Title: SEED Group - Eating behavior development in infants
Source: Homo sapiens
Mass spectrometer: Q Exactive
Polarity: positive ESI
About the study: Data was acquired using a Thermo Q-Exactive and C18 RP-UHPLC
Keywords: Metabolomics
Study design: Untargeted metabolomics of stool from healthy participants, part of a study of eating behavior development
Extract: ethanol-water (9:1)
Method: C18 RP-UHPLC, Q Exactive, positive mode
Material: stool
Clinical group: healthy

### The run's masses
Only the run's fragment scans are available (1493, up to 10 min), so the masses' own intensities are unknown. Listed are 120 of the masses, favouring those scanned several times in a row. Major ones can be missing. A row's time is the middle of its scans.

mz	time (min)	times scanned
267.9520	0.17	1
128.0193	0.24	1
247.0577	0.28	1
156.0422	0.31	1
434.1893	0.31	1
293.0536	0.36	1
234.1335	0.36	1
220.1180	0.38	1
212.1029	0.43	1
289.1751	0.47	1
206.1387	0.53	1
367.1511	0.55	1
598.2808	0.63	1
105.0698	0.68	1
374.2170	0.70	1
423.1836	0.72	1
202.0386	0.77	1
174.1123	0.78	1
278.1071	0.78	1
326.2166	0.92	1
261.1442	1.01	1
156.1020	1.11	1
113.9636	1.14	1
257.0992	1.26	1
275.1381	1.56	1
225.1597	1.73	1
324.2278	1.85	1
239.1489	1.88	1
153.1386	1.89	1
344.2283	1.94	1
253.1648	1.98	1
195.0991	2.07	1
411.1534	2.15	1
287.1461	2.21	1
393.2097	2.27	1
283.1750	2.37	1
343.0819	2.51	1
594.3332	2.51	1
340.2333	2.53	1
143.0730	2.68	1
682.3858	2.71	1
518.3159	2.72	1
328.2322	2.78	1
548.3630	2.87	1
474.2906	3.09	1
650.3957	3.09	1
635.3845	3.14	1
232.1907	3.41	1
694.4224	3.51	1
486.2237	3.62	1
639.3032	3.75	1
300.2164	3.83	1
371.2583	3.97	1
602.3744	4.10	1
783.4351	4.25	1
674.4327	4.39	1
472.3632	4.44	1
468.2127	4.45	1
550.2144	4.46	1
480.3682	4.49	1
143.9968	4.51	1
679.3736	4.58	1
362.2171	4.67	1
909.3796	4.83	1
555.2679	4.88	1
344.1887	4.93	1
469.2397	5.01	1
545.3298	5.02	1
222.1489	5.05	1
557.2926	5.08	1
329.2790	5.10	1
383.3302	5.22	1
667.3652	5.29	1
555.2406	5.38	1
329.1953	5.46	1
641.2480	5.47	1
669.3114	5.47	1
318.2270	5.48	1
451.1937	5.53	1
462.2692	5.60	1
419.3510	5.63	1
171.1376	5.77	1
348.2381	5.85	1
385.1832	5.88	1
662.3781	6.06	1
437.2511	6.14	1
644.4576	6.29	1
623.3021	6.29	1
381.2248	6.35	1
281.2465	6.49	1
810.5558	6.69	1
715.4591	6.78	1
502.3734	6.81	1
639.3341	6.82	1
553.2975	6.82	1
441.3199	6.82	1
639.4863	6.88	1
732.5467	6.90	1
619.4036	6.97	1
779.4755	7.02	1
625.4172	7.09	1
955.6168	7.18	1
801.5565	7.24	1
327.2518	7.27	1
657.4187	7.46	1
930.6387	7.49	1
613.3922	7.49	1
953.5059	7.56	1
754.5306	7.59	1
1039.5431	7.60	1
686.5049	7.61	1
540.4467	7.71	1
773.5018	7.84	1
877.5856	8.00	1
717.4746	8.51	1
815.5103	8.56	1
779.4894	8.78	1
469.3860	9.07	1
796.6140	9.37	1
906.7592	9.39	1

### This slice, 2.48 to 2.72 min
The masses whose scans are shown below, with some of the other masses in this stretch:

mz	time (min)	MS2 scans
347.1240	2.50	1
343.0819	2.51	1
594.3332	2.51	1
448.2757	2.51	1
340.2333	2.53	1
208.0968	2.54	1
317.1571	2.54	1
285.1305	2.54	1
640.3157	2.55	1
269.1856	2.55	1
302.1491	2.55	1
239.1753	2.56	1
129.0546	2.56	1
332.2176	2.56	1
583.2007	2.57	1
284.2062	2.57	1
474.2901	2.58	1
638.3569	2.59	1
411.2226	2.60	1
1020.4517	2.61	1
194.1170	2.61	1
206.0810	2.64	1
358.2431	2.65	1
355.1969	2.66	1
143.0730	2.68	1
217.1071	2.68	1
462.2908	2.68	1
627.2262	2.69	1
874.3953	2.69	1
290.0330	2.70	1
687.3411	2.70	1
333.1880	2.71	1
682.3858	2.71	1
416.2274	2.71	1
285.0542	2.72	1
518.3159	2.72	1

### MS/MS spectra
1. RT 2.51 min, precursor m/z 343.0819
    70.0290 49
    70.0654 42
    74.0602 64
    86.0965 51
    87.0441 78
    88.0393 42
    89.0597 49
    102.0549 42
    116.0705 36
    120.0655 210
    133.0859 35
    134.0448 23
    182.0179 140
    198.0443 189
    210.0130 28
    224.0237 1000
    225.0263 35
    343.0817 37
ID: Small ions: 120.0655 C4H10NO3+, 87.0441 C4H7O2+, 86.0965 C5H12N+, 74.0602 C3H8NO+. No formula scored well. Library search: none.

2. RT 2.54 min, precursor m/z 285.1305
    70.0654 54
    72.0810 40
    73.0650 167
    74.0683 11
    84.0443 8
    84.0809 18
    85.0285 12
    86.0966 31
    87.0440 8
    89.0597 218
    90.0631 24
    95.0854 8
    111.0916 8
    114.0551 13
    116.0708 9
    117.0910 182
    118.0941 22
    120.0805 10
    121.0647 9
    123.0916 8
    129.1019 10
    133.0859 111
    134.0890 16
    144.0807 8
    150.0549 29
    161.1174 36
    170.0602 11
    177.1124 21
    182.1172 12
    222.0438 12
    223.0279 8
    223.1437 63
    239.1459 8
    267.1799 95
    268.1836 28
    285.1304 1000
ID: Small ions: 161.1174 C8H17O3+, 117.0910 C6H13O2+, 114.0551 C5H8NO2+, 89.0597 C4H9O2+, 86.0966 C5H12N+, 85.0285 C4H5O2+, 84.0809 C5H10N+, 73.0650 C4H9O+, 72.0810 C4H10N+, 70.0654 C4H8N+. No formula scored well. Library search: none.

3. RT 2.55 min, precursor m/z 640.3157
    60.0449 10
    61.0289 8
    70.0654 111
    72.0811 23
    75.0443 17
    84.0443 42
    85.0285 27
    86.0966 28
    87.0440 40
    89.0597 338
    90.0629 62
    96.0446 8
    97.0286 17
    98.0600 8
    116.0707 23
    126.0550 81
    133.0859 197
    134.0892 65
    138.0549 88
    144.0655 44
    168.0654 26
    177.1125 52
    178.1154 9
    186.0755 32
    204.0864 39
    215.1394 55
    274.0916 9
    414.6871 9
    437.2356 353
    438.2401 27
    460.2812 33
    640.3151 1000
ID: C26H51NNaO15+; most likely C26H51NO15 as [M+Na]+. No structure assigned. This ion alone may not settle the call. Estimated probability 0.78.
Peak formulas, by exact mass:
640.3151: precursor
437.2356: C18H38NaO10+
204.0864: C8H14NO5+
186.0755: C8H12NO4+
177.1125: C8H17O4+
168.0654: C8H10NO3+
144.0655: C6H10NO3+
138.0549: C7H8NO2+
126.0550: C6H8NO2+
116.0707: C5H10NO2+
97.0286: C5H5O2+
89.0597: C4H9O2+
87.0440: C4H7O2+
86.0966: C5H12N+
85.0285: C4H5O2+
84.0443: C4H6NO+
75.0443: C3H7O2+
72.0811: C4H10N+
70.0654: C4H8N+

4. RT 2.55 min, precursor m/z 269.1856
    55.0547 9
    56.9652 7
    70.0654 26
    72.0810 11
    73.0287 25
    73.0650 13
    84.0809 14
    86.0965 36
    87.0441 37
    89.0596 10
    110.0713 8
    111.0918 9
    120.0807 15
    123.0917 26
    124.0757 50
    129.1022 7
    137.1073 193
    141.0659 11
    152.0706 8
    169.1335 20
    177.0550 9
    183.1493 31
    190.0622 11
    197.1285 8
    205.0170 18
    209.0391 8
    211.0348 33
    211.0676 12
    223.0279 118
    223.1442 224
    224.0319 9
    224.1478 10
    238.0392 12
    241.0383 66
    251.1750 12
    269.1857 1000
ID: Best ion formula, uncertain: C14H25N2O3+. Estimated probability 0.65.
Peak formulas, by exact mass:
269.1857: precursor
251.1750: C14H23N2O2+
223.1442: C12H19N2O2+
183.1493: C10H19N2O+
169.1335: C9H17N2O+
141.0659: C6H9N2O2+
137.1073: C8H13N2+
124.0757: C7H10NO+
123.0917: C7H11N2+
120.0807: C8H10N+
111.0918: C6H11N2+
87.0441: C4H7O2+
86.0965: C5H12N+
84.0809: C5H10N+
73.0650: C4H9O+
73.0287: C3H5O2+
72.0810: C4H10N+
70.0654: C4H8N+

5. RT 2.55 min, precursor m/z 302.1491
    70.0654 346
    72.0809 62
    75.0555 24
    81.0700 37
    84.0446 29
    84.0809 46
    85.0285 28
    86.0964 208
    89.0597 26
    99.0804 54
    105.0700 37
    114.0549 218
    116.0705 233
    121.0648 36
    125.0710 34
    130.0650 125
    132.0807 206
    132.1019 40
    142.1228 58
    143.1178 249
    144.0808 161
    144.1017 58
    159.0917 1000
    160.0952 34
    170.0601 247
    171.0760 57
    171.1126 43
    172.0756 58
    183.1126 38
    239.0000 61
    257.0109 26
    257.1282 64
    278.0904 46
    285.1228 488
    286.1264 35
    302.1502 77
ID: Likely trp-pro, NC(Cc1c[nH]c2ccccc12)C(=O)N1CCCC1C(=O)O or a close isomer (C16H19N3O3, [M+H]+). Estimated probability 0.79.
Peak formulas, by exact mass:
302.1502: precursor
285.1228: C16H17N2O3+
257.1282: C15H17N2O2+
172.0756: C11H10NO+
171.1126: C8H15N2O2+
171.0760: C7H11N2O3+
170.0601: C11H8NO+
159.0917: C10H11N2+
144.1017: C7H14NO2+
144.0808: C10H10N+
143.1178: C7H15N2O+
142.1228: C8H16NO+
132.0807: C9H10N+
130.0650: C9H8N+
116.0705: C5H10NO2+
114.0549: C5H8NO2+
99.0804: C6H11O+
86.0964: C5H12N+
84.0809: C5H10N+
72.0809: C4H10N+
70.0654: C4H8N+

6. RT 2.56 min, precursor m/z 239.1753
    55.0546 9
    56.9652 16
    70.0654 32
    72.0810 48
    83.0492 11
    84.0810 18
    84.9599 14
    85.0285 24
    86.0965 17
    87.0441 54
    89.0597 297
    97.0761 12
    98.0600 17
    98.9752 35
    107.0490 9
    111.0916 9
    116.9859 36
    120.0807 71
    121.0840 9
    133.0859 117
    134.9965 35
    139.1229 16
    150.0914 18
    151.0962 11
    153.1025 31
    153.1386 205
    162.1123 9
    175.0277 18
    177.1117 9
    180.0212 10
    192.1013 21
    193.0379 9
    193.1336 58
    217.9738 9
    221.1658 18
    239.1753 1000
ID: C13H23N2O2+; most likely C13H22N2O2 as [M+H]+. No structure assigned. Estimated probability 0.79.
Peak formulas, by exact mass:
239.1753: precursor
221.1658: C13H21N2O+
193.1336: C11H17N2O+
153.1386: C9H17N2+
153.1025: C8H13N2O+
150.0914: C9H12NO+
139.1229: C8H15N2+
120.0807: C8H10N+
98.0600: C5H8NO+
97.0761: C5H9N2+
87.0441: C4H7O2+
86.0965: C5H12N+
85.0285: C4H5O2+
84.0810: C5H10N+
72.0810: C4H10N+
70.0654: C4H8N+

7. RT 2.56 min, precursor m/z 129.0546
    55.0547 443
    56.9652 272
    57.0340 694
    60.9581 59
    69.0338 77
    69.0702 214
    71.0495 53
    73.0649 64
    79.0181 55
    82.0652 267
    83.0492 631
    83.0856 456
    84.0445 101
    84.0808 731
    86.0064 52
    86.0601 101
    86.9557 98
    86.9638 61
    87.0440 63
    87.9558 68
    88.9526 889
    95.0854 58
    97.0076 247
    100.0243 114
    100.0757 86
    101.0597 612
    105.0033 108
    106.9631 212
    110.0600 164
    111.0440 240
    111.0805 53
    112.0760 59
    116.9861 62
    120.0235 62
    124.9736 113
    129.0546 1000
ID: Neutral losses: H2O to 111.0440, CO to 101.0597, CH2O2 to 83.0492, C2H2O3 to 55.0547. Small ions: 111.0440 C6H7O2+, 101.0597 C5H9O2+, 87.0440 C4H7O2+, 84.0445 C4H6NO+, 83.0492 C5H7O+, 73.0649 C4H9O+, 71.0495 C4H7O+, 69.0702 C5H9+, 69.0338 C4H5O+, 57.0340 C3H5O+, 55.0547 C4H7+. No formula scored well. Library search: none.

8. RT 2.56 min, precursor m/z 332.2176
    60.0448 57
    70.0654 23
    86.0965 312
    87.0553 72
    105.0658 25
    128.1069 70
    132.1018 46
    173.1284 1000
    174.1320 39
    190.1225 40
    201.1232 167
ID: C15H30N3O5+; most likely C15H29N3O5 as [M+H]+. No structure assigned. Estimated probability 1.00. Likely class: Carboxylic acids and derivatives.
Ranked candidates for C15H29N3O5 [M+H]+:
Ser-Ile-Ile, CCC(C)C(NC(=O)C(NC(=O)C(N)CO)C(C)CC)C(=O)O, p=16%
Ser-Ile-Leu, CCC(C)C(NC(=O)C(N)CO)C(=O)NC(CC(C)C)C(=O)O, p=10%
Ser-Leu-Leu, CC(C)CC(NC(=O)C(CC(C)C)NC(=O)C(N)CO)C(=O)O, p=4%
Ser-Leu-Ile, CCC(C)C(NC(=O)C(CC(C)C)NC(=O)C(N)CO)C(=O)O, p=4%
none of these, p=66%
Peak formulas, by exact mass:
201.1232: C9H17N2O3+
190.1225: C12H16NO+
173.1284: C8H17N2O2+
132.1018: C6H14NO2+
128.1069: C7H14NO+
87.0553: C3H7N2O+
86.0965: C5H12N+
60.0448: C2H6NO+

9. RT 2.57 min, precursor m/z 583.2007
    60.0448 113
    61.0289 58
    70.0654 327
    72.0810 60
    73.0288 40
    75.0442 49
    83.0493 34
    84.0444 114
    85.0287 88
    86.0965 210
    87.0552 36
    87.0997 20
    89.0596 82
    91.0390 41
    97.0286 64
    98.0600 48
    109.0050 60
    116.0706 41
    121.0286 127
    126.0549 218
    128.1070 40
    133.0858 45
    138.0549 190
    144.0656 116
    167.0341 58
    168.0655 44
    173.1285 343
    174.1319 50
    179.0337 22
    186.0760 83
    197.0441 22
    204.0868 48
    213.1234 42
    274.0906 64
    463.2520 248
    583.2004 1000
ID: Small ions: 173.1285 C8H17N2O2+, 168.0655 C8H10NO3+, 144.0656 C6H10NO3+, 138.0549 C7H8NO2+, 128.1070 C7H14NO+, 126.0549 C6H8NO2+, 116.0706 C5H10NO2+, 98.0600 C5H8NO+, 97.0286 C5H5O2+, 91.0390 C3H7O3+, 89.0596 C4H9O2+, 87.0552 C3H7N2O+, 86.0965 C5H12N+, 85.0287 C4H5O2+, 84.0444 C4H6NO+, 83.0493 C5H7O+, 75.0442 C3H7O2+, 73.0288 C3H5O2+, 72.0810 C4H10N+, 70.0654 C4H8N+, 61.0289 C2H5O2+, 60.0448 C2H6NO+. No formula scored well. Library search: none.

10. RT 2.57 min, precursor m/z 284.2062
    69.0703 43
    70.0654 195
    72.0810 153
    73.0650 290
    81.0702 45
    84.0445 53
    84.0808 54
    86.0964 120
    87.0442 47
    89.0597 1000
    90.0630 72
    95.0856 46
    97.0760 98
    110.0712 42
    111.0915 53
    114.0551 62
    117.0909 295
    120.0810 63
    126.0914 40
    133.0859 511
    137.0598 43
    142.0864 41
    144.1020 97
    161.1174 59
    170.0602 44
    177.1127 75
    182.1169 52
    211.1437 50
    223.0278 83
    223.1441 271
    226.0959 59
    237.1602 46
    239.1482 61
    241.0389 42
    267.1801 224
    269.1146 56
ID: Tentatively 3,6,9,12,15-Pentaoxaheptadecan-1-ol, CCOCCOCCOCCOCCOCCO (C12H26O6, [M+NH4]+). Estimated probability 0.57.
Ranked candidates for C12H26O6 [M+NH4]+:
3,6,9,12,15-Pentaoxaheptadecan-1-ol, CCOCCOCCOCCOCCOCCO, p=57%
none of these, p=43%
Peak formulas, by exact mass:
267.1801: C12H27O6+
239.1482: C10H23O6+
182.1169: C10H16NO2+
137.0598: C8H9O2+
117.0909: C6H13O2+
95.0856: C7H11+
89.0597: C4H9O2+
87.0442: C4H7O2+
81.0702: C6H9+
73.0650: C4H9O+
69.0703: C5H9+

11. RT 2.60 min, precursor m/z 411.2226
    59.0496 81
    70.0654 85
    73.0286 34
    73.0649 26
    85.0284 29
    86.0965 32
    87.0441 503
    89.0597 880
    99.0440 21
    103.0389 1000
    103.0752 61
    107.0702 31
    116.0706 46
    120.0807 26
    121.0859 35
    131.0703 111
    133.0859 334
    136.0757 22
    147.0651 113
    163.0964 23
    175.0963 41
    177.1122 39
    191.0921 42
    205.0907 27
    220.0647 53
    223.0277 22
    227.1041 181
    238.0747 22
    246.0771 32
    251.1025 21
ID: C18H35O10+; most likely C18H34O10 as [M+H]+. No structure assigned. Estimated probability 0.90.
Ranked candidates for C18H34O10 [M+H]+:
O=C1COCCOCCOCCOCCOCCOCCOCCOCCO1 (in silico), p=15%
none of these, p=85%
Peak formulas, by exact mass:
191.0921: C8H15O5+
175.0963: C8H15O4+
147.0651: C6H11O4+
131.0703: C6H11O3+
103.0752: C5H11O2+
103.0389: C4H7O3+
89.0597: C4H9O2+
87.0441: C4H7O2+
59.0496: C3H7O+

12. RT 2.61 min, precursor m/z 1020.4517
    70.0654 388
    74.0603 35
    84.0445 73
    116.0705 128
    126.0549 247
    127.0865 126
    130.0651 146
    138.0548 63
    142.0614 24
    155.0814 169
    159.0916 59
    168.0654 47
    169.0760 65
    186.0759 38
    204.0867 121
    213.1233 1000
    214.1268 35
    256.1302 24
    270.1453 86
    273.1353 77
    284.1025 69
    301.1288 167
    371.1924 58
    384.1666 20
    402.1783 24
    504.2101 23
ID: Best ion formula, uncertain: C45H66N9O18+. Estimated probability 0.51.
Peak formulas, by exact mass:
284.1025: C15H14N3O3+
273.1353: C14H17N4O2+
213.1233: C10H17N2O3+
204.0867: C8H14NO5+
169.0760: C11H9N2+
168.0654: C8H10NO3+
159.0916: C10H11N2+
155.0814: C7H11N2O2+
138.0548: C7H8NO2+
130.0651: C9H8N+
127.0865: C6H11N2O+
126.0549: C6H8NO2+
116.0705: C5H10NO2+
84.0445: C4H6NO+
70.0654: C4H8N+

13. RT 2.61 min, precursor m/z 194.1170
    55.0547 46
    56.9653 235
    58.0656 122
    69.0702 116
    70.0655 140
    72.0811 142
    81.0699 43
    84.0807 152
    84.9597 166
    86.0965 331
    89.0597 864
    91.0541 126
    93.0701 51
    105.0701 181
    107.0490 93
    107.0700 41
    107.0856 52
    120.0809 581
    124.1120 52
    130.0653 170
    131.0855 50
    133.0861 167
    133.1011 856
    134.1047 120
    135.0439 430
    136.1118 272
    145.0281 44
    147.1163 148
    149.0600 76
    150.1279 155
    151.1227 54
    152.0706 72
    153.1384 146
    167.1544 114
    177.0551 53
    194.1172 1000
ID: C11H16NO2+; most likely C11H15NO2 as [M+H]+. No structure assigned. Estimated probability 0.72.
Ranked candidates for C11H15NO2 [M+H]+:
N-[2-(4-hydroxyphenyl)ethyl]propanamide, CCC(=O)NCCc1ccc(O)cc1, p=5%
(4-propan-2-ylphenyl)methyl carbamate, CC(C)c1ccc(COC(N)=O)cc1, p=5%
none of these, p=90%
Peak formulas, by exact mass:
194.1172: precursor
152.0706: C8H10NO2+
150.1279: C10H16N+
149.0600: C9H9O2+
136.1118: C9H14N+
135.0439: C8H7O2+
131.0855: C10H11+
130.0653: C9H8N+
124.1120: C8H14N+
120.0809: C8H10N+
107.0856: C8H11+
107.0490: C7H7O+
105.0701: C8H9+
93.0701: C7H9+
91.0541: C7H7+
86.0965: C5H12N+
84.0807: C5H10N+
81.0699: C6H9+
72.0811: C4H10N+
70.0655: C4H8N+
69.0702: C5H9+
58.0656: C3H8N+
55.0547: C4H7+

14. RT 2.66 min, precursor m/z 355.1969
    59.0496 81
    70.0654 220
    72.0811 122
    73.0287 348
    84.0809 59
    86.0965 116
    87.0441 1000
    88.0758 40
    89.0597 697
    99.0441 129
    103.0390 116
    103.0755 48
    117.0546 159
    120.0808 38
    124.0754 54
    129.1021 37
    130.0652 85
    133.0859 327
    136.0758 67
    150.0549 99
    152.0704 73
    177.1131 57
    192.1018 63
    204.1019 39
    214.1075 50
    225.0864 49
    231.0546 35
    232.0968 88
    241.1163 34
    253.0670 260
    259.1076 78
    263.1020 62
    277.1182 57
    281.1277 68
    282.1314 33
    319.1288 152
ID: Small ions: 152.0704 C8H10NO2+, 136.0758 C8H10NO+, 130.0652 C9H8N+, 117.0546 C5H9O3+, 103.0390 C4H7O3+, 99.0441 C5H7O2+, 89.0597 C4H9O2+, 87.0441 C4H7O2+, 86.0965 C5H12N+, 84.0809 C5H10N+, 73.0287 C3H5O2+, 72.0811 C4H10N+, 70.0654 C4H8N+, 59.0496 C3H7O+. Tentative formulas, best first: C16H27N4O5+ 0.19. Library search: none.

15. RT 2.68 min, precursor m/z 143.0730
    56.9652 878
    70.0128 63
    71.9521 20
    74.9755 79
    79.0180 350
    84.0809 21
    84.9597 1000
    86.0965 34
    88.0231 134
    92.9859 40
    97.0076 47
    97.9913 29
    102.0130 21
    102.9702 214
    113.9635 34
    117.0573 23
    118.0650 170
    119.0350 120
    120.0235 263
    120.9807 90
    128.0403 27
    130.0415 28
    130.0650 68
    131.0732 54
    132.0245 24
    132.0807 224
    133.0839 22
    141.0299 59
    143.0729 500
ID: Small ions: 130.0650 C9H8N+. No formula scored well. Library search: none.

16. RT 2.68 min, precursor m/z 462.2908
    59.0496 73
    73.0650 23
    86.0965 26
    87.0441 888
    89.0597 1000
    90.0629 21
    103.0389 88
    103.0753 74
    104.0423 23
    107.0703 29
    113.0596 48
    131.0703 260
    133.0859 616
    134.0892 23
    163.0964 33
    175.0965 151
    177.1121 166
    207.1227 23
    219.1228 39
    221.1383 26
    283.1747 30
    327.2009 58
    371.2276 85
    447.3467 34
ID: [M+NH4]+ of C19H40O11; a weak lead is OCCOCCOCCOCCOCCOCCOCCOCCOCCOCO or something close to it. Estimated probability 0.51.
Peak formulas, by exact mass:
371.2276: C16H35O9+
327.2009: C14H31O8+
177.1121: C8H17O4+
175.0965: C8H15O4+
131.0703: C6H11O3+
113.0596: C6H9O2+
103.0753: C5H11O2+
103.0389: C4H7O3+
89.0597: C4H9O2+
87.0441: C4H7O2+
59.0496: C3H7O+

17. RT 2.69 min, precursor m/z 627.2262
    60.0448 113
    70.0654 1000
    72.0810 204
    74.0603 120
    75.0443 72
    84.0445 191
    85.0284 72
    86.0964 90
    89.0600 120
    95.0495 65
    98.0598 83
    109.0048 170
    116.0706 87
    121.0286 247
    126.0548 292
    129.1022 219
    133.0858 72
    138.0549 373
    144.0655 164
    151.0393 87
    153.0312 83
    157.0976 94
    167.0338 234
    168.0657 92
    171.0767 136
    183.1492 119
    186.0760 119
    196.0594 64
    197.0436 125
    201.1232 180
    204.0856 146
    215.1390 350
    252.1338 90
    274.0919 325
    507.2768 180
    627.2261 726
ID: Small ions: 171.0767 C7H11N2O3+, 168.0657 C8H10NO3+, 157.0976 C7H13N2O2+, 144.0655 C6H10NO3+, 138.0549 C7H8NO2+, 129.1022 C6H13N2O+, 126.0548 C6H8NO2+, 116.0706 C5H10NO2+, 98.0598 C5H8NO+, 95.0495 C6H7O+, 89.0600 C4H9O2+, 86.0964 C5H12N+, 85.0284 C4H5O2+, 84.0445 C4H6NO+, 75.0443 C3H7O2+, 74.0603 C3H8NO+, 72.0810 C4H10N+, 70.0654 C4H8N+, 60.0448 C2H6NO+. No formula scored well. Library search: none.

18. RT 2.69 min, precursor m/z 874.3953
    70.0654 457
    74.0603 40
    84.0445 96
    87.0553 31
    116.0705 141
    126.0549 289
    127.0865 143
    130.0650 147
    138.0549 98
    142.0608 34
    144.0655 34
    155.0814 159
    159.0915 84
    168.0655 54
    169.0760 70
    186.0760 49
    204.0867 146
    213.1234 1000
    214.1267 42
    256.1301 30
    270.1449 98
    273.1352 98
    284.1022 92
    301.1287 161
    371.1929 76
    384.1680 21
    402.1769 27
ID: Small ions: 168.0655 C8H10NO3+, 159.0915 C10H11N2+, 155.0814 C7H11N2O2+, 138.0549 C7H8NO2+, 130.0650 C9H8N+, 127.0865 C6H11N2O+, 126.0549 C6H8NO2+, 116.0705 C5H10NO2+, 84.0445 C4H6NO+, 70.0654 C4H8N+. No formula scored well. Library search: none.

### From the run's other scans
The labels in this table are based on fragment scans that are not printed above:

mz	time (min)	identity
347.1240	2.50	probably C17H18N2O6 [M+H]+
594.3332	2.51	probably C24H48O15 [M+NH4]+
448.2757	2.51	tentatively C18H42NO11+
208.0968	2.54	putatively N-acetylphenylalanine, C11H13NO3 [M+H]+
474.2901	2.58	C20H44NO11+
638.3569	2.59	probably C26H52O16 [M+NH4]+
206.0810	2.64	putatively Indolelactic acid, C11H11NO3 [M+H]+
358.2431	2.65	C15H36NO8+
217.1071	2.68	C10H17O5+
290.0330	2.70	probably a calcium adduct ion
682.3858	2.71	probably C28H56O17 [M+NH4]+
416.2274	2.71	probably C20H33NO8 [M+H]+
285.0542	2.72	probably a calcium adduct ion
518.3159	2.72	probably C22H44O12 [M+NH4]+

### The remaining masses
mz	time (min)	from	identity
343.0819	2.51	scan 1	unlabelled
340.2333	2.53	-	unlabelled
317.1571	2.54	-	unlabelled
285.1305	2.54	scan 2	unlabelled
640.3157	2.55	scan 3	probably C26H51NO15 [M+Na]+
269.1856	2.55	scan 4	tentatively C14H25N2O3+
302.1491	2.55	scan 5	likely trp-pro or an isomer, C16H19N3O3 [M+H]+
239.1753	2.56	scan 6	probably C13H22N2O2 [M+H]+
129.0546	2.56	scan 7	unlabelled
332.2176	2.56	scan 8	probably C15H29N3O5 [M+H]+
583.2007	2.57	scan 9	unlabelled
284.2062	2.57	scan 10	tentatively 3,6,9,12,15-Pentaoxaheptadecan-1-ol, C12H26O6 [M+NH4]+, usually a lab contaminant
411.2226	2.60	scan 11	probably C18H34O10 [M+H]+
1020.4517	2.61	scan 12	tentatively C45H66N9O18+
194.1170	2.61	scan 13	probably C11H15NO2 [M+H]+
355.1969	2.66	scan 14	unlabelled
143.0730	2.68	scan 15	unlabelled
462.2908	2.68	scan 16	tentatively OCCOCCOCCOCCOCCOCCOCCOCCOCCOCO or an isomer, C19H40O11 [M+NH4]+, usually a lab contaminant
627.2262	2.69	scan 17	unlabelled
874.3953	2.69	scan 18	unlabelled
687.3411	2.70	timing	probably [M+Na]+ of the molecule that gives 682.3858 (C28H56O17)
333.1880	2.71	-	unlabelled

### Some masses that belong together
- At 2.71 min, 2 masses probably come from one molecule, C28H56O17: 682.3858 [M+NH4]+ and 687.3411 [M+Na]+.